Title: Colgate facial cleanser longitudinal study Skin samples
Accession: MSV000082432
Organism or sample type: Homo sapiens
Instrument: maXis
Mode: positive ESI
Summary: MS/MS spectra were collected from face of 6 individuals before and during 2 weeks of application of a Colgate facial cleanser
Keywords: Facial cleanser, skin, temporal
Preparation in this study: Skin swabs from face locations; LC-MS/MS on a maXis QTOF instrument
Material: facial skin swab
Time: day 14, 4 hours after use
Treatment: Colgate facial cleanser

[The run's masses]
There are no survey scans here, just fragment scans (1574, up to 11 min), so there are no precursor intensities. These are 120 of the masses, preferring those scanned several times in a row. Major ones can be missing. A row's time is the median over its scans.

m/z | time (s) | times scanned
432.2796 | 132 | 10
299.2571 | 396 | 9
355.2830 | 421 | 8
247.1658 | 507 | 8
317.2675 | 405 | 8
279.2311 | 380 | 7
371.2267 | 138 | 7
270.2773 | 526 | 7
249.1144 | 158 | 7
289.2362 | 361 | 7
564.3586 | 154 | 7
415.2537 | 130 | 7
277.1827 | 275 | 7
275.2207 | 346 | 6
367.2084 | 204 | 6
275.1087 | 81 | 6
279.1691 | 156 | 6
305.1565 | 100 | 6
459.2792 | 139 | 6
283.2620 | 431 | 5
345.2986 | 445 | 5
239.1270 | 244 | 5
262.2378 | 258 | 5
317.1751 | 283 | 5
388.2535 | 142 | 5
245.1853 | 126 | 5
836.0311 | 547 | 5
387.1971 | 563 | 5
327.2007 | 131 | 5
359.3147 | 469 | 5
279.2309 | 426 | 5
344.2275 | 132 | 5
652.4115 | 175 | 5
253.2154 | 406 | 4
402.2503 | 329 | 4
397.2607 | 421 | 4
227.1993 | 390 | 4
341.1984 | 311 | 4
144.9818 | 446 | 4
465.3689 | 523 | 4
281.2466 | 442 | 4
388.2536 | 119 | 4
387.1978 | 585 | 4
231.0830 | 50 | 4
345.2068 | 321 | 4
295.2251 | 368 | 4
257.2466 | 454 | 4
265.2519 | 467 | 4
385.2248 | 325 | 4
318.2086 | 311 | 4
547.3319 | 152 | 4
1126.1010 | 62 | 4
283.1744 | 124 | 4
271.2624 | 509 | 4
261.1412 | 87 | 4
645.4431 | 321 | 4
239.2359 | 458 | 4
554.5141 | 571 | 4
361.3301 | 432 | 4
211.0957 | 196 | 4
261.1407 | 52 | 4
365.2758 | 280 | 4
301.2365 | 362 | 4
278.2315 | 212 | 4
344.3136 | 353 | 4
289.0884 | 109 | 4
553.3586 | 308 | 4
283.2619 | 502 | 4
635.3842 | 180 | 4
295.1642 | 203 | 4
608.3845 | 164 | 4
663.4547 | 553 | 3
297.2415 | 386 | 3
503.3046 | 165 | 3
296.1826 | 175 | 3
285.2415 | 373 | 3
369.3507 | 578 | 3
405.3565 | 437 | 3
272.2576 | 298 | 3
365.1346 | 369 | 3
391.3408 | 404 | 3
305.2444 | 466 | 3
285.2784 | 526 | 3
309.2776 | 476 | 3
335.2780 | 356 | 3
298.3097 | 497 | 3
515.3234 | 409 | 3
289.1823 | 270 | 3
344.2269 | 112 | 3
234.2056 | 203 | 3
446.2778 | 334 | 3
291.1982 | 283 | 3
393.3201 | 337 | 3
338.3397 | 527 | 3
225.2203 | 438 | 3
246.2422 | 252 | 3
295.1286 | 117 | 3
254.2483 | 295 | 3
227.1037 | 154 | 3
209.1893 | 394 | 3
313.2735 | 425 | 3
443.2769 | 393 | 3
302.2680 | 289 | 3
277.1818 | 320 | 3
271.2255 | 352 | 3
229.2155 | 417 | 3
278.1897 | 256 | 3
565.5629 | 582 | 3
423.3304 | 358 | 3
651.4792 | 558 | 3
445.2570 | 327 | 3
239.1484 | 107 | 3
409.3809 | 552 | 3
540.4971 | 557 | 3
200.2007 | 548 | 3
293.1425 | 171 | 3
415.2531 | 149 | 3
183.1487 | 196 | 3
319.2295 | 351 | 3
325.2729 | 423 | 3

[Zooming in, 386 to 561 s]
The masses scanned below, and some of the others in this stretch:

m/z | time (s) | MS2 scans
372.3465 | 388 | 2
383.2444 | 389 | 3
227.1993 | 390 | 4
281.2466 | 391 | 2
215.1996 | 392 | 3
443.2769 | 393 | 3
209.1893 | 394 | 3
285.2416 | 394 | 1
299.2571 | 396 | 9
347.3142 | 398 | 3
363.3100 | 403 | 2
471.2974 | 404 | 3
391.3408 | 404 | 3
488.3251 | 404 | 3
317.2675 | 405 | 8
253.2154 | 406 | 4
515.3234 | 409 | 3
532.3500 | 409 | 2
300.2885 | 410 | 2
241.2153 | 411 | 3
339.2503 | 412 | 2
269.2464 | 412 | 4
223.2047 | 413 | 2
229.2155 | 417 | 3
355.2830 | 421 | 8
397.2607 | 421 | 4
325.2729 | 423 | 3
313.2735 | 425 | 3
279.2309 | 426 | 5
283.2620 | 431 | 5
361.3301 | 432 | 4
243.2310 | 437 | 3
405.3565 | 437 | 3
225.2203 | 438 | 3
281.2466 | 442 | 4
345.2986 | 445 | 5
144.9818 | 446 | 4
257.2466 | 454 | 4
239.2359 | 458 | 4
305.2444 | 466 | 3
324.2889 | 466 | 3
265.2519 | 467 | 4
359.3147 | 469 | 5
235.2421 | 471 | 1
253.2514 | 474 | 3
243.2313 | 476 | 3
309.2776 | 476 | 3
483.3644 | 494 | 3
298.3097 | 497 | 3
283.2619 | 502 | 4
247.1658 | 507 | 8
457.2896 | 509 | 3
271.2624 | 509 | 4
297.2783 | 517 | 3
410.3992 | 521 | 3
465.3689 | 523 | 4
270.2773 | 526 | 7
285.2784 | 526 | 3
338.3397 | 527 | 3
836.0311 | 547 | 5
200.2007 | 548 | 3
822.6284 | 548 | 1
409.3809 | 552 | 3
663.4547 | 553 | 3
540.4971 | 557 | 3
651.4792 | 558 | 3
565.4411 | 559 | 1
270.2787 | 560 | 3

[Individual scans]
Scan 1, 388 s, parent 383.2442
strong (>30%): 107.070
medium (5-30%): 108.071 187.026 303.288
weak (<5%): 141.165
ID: Likely 2-(2-tetradecoxyethoxy)ethyl hydrogen sulfate, CCCCCCCCCCCCCCOCCOCCOS(=O)(=O)O or a close isomer (C18H38O6S, [M+H]+). (p = 0.73). Likely class: Organic sulfuric acids and derivatives.
Peaks:
107.070 C4H11O3+
187.026 C4H11O6S+
303.288 C18H39O3+ (loss of SO3)

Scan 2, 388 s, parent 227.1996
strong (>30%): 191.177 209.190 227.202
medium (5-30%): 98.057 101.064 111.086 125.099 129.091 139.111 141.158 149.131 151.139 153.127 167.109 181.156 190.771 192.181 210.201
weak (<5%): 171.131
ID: Ion C14H27O2+, likely [M+H]+ of C14H26O2; structure open.

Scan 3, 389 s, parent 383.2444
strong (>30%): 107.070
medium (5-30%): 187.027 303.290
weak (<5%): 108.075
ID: Likely 2-(2-tetradecoxyethoxy)ethyl hydrogen sulfate, CCCCCCCCCCCCCCOCCOCCOS(=O)(=O)O or a close isomer (C18H38O6S, [M+H]+). (p = 0.75).
Peaks:
107.070 C4H11O3+
187.027 C4H11O6S+
303.290 C18H39O3+ (loss of SO3)

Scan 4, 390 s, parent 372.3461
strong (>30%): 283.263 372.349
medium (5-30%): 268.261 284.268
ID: Ion formula C22H46NO3+; adduct and structure open. (p = 0.98).
Peaks:
283.263 C18H35O2+ (loss of C4H11NO)
372.349 C22H46NO3+ precursor

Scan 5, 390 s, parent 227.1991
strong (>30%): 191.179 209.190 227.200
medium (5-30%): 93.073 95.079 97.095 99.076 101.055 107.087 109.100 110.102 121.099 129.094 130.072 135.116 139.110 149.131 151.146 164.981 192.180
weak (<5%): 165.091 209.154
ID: Ion C14H27O2+, likely [M+H]+ of C14H26O2; structure open. A better scan would help confirm this. (p = 0.89).
Peaks:
109.100 C8H13+
149.131 C11H17+
191.179 C14H23+ (loss of 2 H2O)
209.190 C14H25O+ (loss of H2O)
227.200 C14H27O2+ precursor

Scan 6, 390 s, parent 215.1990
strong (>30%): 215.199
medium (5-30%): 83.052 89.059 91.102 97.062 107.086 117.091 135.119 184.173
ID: Ion formula C13H27O2+; adduct and structure open. A better scan would help confirm this.

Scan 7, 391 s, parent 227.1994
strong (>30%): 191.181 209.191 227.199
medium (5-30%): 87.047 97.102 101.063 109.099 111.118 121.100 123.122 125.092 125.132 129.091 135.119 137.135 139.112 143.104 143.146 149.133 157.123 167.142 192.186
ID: Ion formula C14H27O2+; adduct and structure open. A better scan would help confirm this.

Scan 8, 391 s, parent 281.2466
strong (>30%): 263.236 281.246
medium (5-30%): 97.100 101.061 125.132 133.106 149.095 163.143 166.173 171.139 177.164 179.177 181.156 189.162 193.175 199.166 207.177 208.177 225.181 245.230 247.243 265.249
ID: Ion C18H33O2+, likely [M+H]+ of C18H32O2; structure open.

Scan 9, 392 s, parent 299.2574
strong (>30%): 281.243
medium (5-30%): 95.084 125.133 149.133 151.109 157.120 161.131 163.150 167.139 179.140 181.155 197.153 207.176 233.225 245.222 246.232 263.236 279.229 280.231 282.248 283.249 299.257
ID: Ion formula C18H35O3+; adduct and structure open.

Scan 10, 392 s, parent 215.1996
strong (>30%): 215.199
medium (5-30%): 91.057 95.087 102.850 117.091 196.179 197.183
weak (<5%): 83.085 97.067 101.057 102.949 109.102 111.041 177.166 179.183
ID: Ion C13H27O2+, likely [M+H]+ of C13H26O2; structure open.

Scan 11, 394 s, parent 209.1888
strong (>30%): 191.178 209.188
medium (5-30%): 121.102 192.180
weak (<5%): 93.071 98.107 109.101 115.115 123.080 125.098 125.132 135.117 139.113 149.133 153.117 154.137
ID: Comes out with scan 2, and together they fit one molecule, C14H26O2, as [M+H]+ there and [M+H-H2O]+ here. So this ion is probably C14H25O+.
Peaks:
93.071 C7H9+
109.101 C8H13+
121.102 C9H13+ (loss of C5H12O)
123.080 C8H11O+ (loss of C6H14)
125.132 C9H17+ (loss of C5H8O)
135.117 C10H15+ (loss of C4H10O)
149.133 C11H17+ (loss of C3H8O)
191.178 C14H23+ (loss of H2O)
209.188 C14H25O+ precursor

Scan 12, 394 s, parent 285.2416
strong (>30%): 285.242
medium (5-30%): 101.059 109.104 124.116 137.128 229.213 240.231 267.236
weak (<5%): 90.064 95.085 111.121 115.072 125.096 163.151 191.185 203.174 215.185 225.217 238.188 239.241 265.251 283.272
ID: Tentative composition C17H33O3+.

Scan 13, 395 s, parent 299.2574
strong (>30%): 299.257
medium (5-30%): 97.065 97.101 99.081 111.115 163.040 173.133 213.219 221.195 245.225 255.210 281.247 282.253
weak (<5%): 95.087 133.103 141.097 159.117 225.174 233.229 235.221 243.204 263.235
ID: Ion formula C18H35O3+; adduct and structure open.

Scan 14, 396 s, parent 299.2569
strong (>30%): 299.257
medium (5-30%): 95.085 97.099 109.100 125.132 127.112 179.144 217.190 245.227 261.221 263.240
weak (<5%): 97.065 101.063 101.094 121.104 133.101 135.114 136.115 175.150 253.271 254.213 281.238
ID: Ion formula C18H35O3+; adduct and structure open.

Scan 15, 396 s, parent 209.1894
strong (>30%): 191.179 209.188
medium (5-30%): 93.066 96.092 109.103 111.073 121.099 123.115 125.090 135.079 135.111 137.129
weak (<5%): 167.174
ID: Appears at about the same time as scan 2, and together they fit one molecule, C14H26O2, as [M+H]+ there and [M+H-H2O]+ here. From this scan alone: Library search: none. Formula candidates: C14H25O+, score 0.68. Precursor loses H2O to 191.179.

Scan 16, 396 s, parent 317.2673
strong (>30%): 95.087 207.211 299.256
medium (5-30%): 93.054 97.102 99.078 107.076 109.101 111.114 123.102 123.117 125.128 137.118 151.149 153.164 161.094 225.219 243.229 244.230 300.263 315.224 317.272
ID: Tentatively the lipid MG 15:0 (C18H36O4, [M+H]+). A better scan would help confirm this. (p = 0.63).
Peaks:
93.054 C3H9O3+
97.102 C7H13+
109.101 C8H13+
123.117 C9H15+
151.149 C11H19+
153.164 C11H21+
207.211 C15H27+
225.219 C15H29O+ (loss of C3H8O3)
299.256 C18H35O3+ (loss of H2O)
317.272 C18H37O4+ precursor

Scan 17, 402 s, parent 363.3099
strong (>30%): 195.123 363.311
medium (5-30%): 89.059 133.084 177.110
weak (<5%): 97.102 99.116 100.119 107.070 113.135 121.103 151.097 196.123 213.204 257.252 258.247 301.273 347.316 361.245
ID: Ion C20H43O5+, likely [M+H]+ of C20H42O5; structure open. (p = 0.93).
Peaks:
97.102 C7H13+
99.116 C7H15+
107.070 C4H11O3+
151.097 C6H15O4+
195.123 C8H19O5+
301.273 C18H37O3+ (loss of C2H6O2)
363.311 C20H43O5+ precursor

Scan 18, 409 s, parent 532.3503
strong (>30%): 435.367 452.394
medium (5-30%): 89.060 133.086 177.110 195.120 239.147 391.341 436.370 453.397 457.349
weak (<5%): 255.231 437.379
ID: Tentative composition C24H54NO9S+. (p = 0.75).
Peaks:
89.060 C4H9O2+
133.086 C6H13O3+
195.120 C12H19S+
255.231 C16H31O2+
391.341 C22H47O5+
435.367 C24H51O6+ (loss of H3NO3S)

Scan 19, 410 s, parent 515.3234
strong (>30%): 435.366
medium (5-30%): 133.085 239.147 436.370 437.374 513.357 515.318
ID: [M+H]+ of C24H50O9S; a weak lead is CCCCCCCCCCCCCCOCCOCCOCCOCCOCCOS(=O)(=O)O or something close to it. (p = 0.62).
Peaks:
133.085 C6H13O3+
435.366 C24H51O6+ (loss of SO3)
515.318 C24H51O9S+ precursor

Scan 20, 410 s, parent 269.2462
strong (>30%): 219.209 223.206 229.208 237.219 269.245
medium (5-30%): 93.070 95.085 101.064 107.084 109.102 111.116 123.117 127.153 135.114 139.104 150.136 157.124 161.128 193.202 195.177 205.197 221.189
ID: Ion formula C17H33O2+; adduct and structure open.

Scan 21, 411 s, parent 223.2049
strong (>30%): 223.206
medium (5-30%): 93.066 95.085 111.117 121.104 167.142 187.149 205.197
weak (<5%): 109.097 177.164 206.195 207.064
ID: Ion formula C15H27O+; adduct and structure open. May be an in-source fragment.

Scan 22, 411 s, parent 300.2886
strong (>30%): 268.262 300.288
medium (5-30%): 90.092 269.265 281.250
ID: Likely N-(3-methoxypropyl)tetradecanamide, CCCCCCCCCCCCCC(=O)NCCCOC or a close isomer (C18H37NO2, [M+H]+). (p = 0.74). Likely class: Fatty Acyls.
Peaks:
90.092 C4H12NO+
268.262 C17H34NO+ (loss of CH4O)
300.288 C18H38NO2+ precursor

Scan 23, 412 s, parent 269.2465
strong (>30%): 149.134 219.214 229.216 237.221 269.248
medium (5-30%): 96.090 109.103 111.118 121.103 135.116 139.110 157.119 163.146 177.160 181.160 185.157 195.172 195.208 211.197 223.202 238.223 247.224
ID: Tentatively the lipid FA 16:1 methyl ester (C17H32O2, [M+H]+).

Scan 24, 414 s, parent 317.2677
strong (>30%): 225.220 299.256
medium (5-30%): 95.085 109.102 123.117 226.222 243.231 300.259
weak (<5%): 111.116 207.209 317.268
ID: Probably MG 15:0, C18H36O4, as [M+H]+. (p = 0.81).
Peaks:
95.085 C7H11+
111.116 C8H15+
123.117 C9H15+
225.220 C15H29O+ (loss of C3H8O3)
243.231 C15H31O2+ (loss of C3H6O2)
299.256 C18H35O3+ (loss of H2O)
317.268 C18H37O4+ precursor

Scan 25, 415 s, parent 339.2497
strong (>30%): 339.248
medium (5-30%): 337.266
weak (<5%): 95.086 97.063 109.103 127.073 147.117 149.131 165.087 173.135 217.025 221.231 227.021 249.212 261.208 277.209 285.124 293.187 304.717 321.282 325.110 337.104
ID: Tentative composition C18H36NaO4+.

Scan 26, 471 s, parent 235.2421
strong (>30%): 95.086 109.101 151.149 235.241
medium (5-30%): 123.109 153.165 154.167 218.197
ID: Ion formula C17H31+; adduct and structure open. (p = 0.99).
Peaks:
95.086 C7H11+
109.101 C8H13+
151.149 C11H19+ (loss of C6H12)
235.241 C17H31+ precursor

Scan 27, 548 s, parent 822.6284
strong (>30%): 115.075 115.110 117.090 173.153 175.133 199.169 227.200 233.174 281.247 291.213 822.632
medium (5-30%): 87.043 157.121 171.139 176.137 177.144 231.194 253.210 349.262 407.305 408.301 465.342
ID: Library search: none. Formula: undetermined. By mass alone: 171.139 C10H19O2+, 87.043 C4H7O2+.

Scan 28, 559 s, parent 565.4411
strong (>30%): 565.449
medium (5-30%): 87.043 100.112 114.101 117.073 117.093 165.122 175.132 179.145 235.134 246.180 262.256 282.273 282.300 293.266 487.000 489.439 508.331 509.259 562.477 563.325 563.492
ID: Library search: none. Formula: undetermined. By mass alone: 165.122 C6H17N2O3+, 100.112 C6H14N+, 87.043 C4H7O2+.

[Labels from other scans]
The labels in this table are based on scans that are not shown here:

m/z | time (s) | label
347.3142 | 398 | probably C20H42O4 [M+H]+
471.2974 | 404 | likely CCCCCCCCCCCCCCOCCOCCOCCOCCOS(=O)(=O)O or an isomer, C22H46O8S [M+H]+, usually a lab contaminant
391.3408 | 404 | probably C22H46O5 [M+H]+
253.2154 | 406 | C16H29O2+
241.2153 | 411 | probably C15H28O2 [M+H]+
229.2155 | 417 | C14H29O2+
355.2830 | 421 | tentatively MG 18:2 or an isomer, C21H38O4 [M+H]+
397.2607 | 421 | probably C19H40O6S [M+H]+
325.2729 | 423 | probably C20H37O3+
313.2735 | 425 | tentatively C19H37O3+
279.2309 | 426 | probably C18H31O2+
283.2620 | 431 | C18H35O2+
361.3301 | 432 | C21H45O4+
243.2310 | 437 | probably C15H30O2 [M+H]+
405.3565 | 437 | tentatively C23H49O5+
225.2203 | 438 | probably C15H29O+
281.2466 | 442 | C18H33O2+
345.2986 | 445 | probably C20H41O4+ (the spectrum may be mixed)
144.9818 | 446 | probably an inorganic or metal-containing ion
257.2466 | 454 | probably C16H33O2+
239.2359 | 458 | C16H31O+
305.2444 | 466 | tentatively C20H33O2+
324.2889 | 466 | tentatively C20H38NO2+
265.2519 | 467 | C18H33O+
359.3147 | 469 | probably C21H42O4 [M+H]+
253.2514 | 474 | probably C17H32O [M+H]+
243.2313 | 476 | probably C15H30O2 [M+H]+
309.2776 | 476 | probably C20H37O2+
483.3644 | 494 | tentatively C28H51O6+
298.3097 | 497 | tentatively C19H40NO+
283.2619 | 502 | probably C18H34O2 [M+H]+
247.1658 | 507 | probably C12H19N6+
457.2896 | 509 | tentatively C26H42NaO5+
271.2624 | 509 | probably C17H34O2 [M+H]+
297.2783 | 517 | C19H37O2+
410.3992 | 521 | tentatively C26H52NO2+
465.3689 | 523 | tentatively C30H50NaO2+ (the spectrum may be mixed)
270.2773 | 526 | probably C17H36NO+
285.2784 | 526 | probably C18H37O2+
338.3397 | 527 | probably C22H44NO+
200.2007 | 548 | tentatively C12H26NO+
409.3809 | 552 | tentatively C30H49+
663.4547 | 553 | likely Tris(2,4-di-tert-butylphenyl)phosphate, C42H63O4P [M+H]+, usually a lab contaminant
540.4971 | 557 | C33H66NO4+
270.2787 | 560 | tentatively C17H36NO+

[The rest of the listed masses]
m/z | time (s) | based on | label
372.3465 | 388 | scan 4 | C22H46NO3+
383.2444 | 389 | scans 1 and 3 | likely 2-(2-tetradecoxyethoxy)ethyl hydrogen sulfate or an isomer, C18H38O6S [M+H]+, usually a lab contaminant
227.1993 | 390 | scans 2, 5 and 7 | probably C14H26O2 [M+H]+
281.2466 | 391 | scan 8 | probably C18H32O2 [M+H]+
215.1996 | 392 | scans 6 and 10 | probably C13H26O2 [M+H]+
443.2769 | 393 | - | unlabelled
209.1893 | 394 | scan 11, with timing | probably [M+H-H2O]+ of the molecule that gives 227.1993 (C14H26O2)
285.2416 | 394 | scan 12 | tentatively C17H33O3+
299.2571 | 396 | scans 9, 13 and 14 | probably C18H35O3+
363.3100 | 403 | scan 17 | probably C20H42O5 [M+H]+
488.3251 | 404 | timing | probably [M+NH4]+ of the molecule that gives 471.2974 (likely CCCCCCCCCCCCCCOCCOCCOCCOCCOS(=O)(=O)O or an isomer), usually a lab contaminant
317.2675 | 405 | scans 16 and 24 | likely MG 15:0, C18H36O4 [M+H]+
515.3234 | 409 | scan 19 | tentatively CCCCCCCCCCCCCCOCCOCCOCCOCCOCCOS(=O)(=O)O or an isomer, C24H50O9S [M+H]+, usually a lab contaminant
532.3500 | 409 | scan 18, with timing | probably [M+NH4]+ of the molecule that gives 515.3234 (tentatively CCCCCCCCCCCCCCOCCOCCOCCOCCOCCOS(=O)(=O)O or an isomer), usually a lab contaminant
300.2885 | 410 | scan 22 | likely N-(3-methoxypropyl)tetradecanamide or an isomer, C18H37NO2 [M+H]+
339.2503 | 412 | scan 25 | tentatively C18H36NaO4+
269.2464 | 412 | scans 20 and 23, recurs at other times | tentatively FA 16:1 methyl ester, C17H32O2 [M+H]+ (perhaps background, or a peak's tail)
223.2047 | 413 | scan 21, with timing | probably [M+H-H2O]+ of the molecule that gives 241.2153 (C15H28O2)
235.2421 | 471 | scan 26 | C17H31+
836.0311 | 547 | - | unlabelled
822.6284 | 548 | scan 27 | unlabelled
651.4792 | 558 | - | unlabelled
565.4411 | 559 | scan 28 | unlabelled

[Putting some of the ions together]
- At 390 s, 2 masses probably come from one molecule, C14H26O2: 227.1993 [M+H]+ and 209.1893 [M+H-H2O]+.
- At 404 s, 2 masses probably come from one molecule, likely CCCCCCCCCCCCCCOCCOCCOCCOCCOS(=O)(=O)O or an isomer (C22H46O8S), usually a lab contaminant: 471.2974 [M+H]+ and 488.3251 [M+NH4]+.
- At 409 s, 2 masses probably come from one molecule, tentatively CCCCCCCCCCCCCCOCCOCCOCCOCCOCCOS(=O)(=O)O or an isomer (C24H50O9S), usually a lab contaminant: 515.3234 [M+H]+ and 532.3500 [M+NH4]+.
- At 411 s, 2 masses probably come from one molecule, C15H28O2: 241.2153 [M+H]+ and 223.2047 [M+H-H2O]+.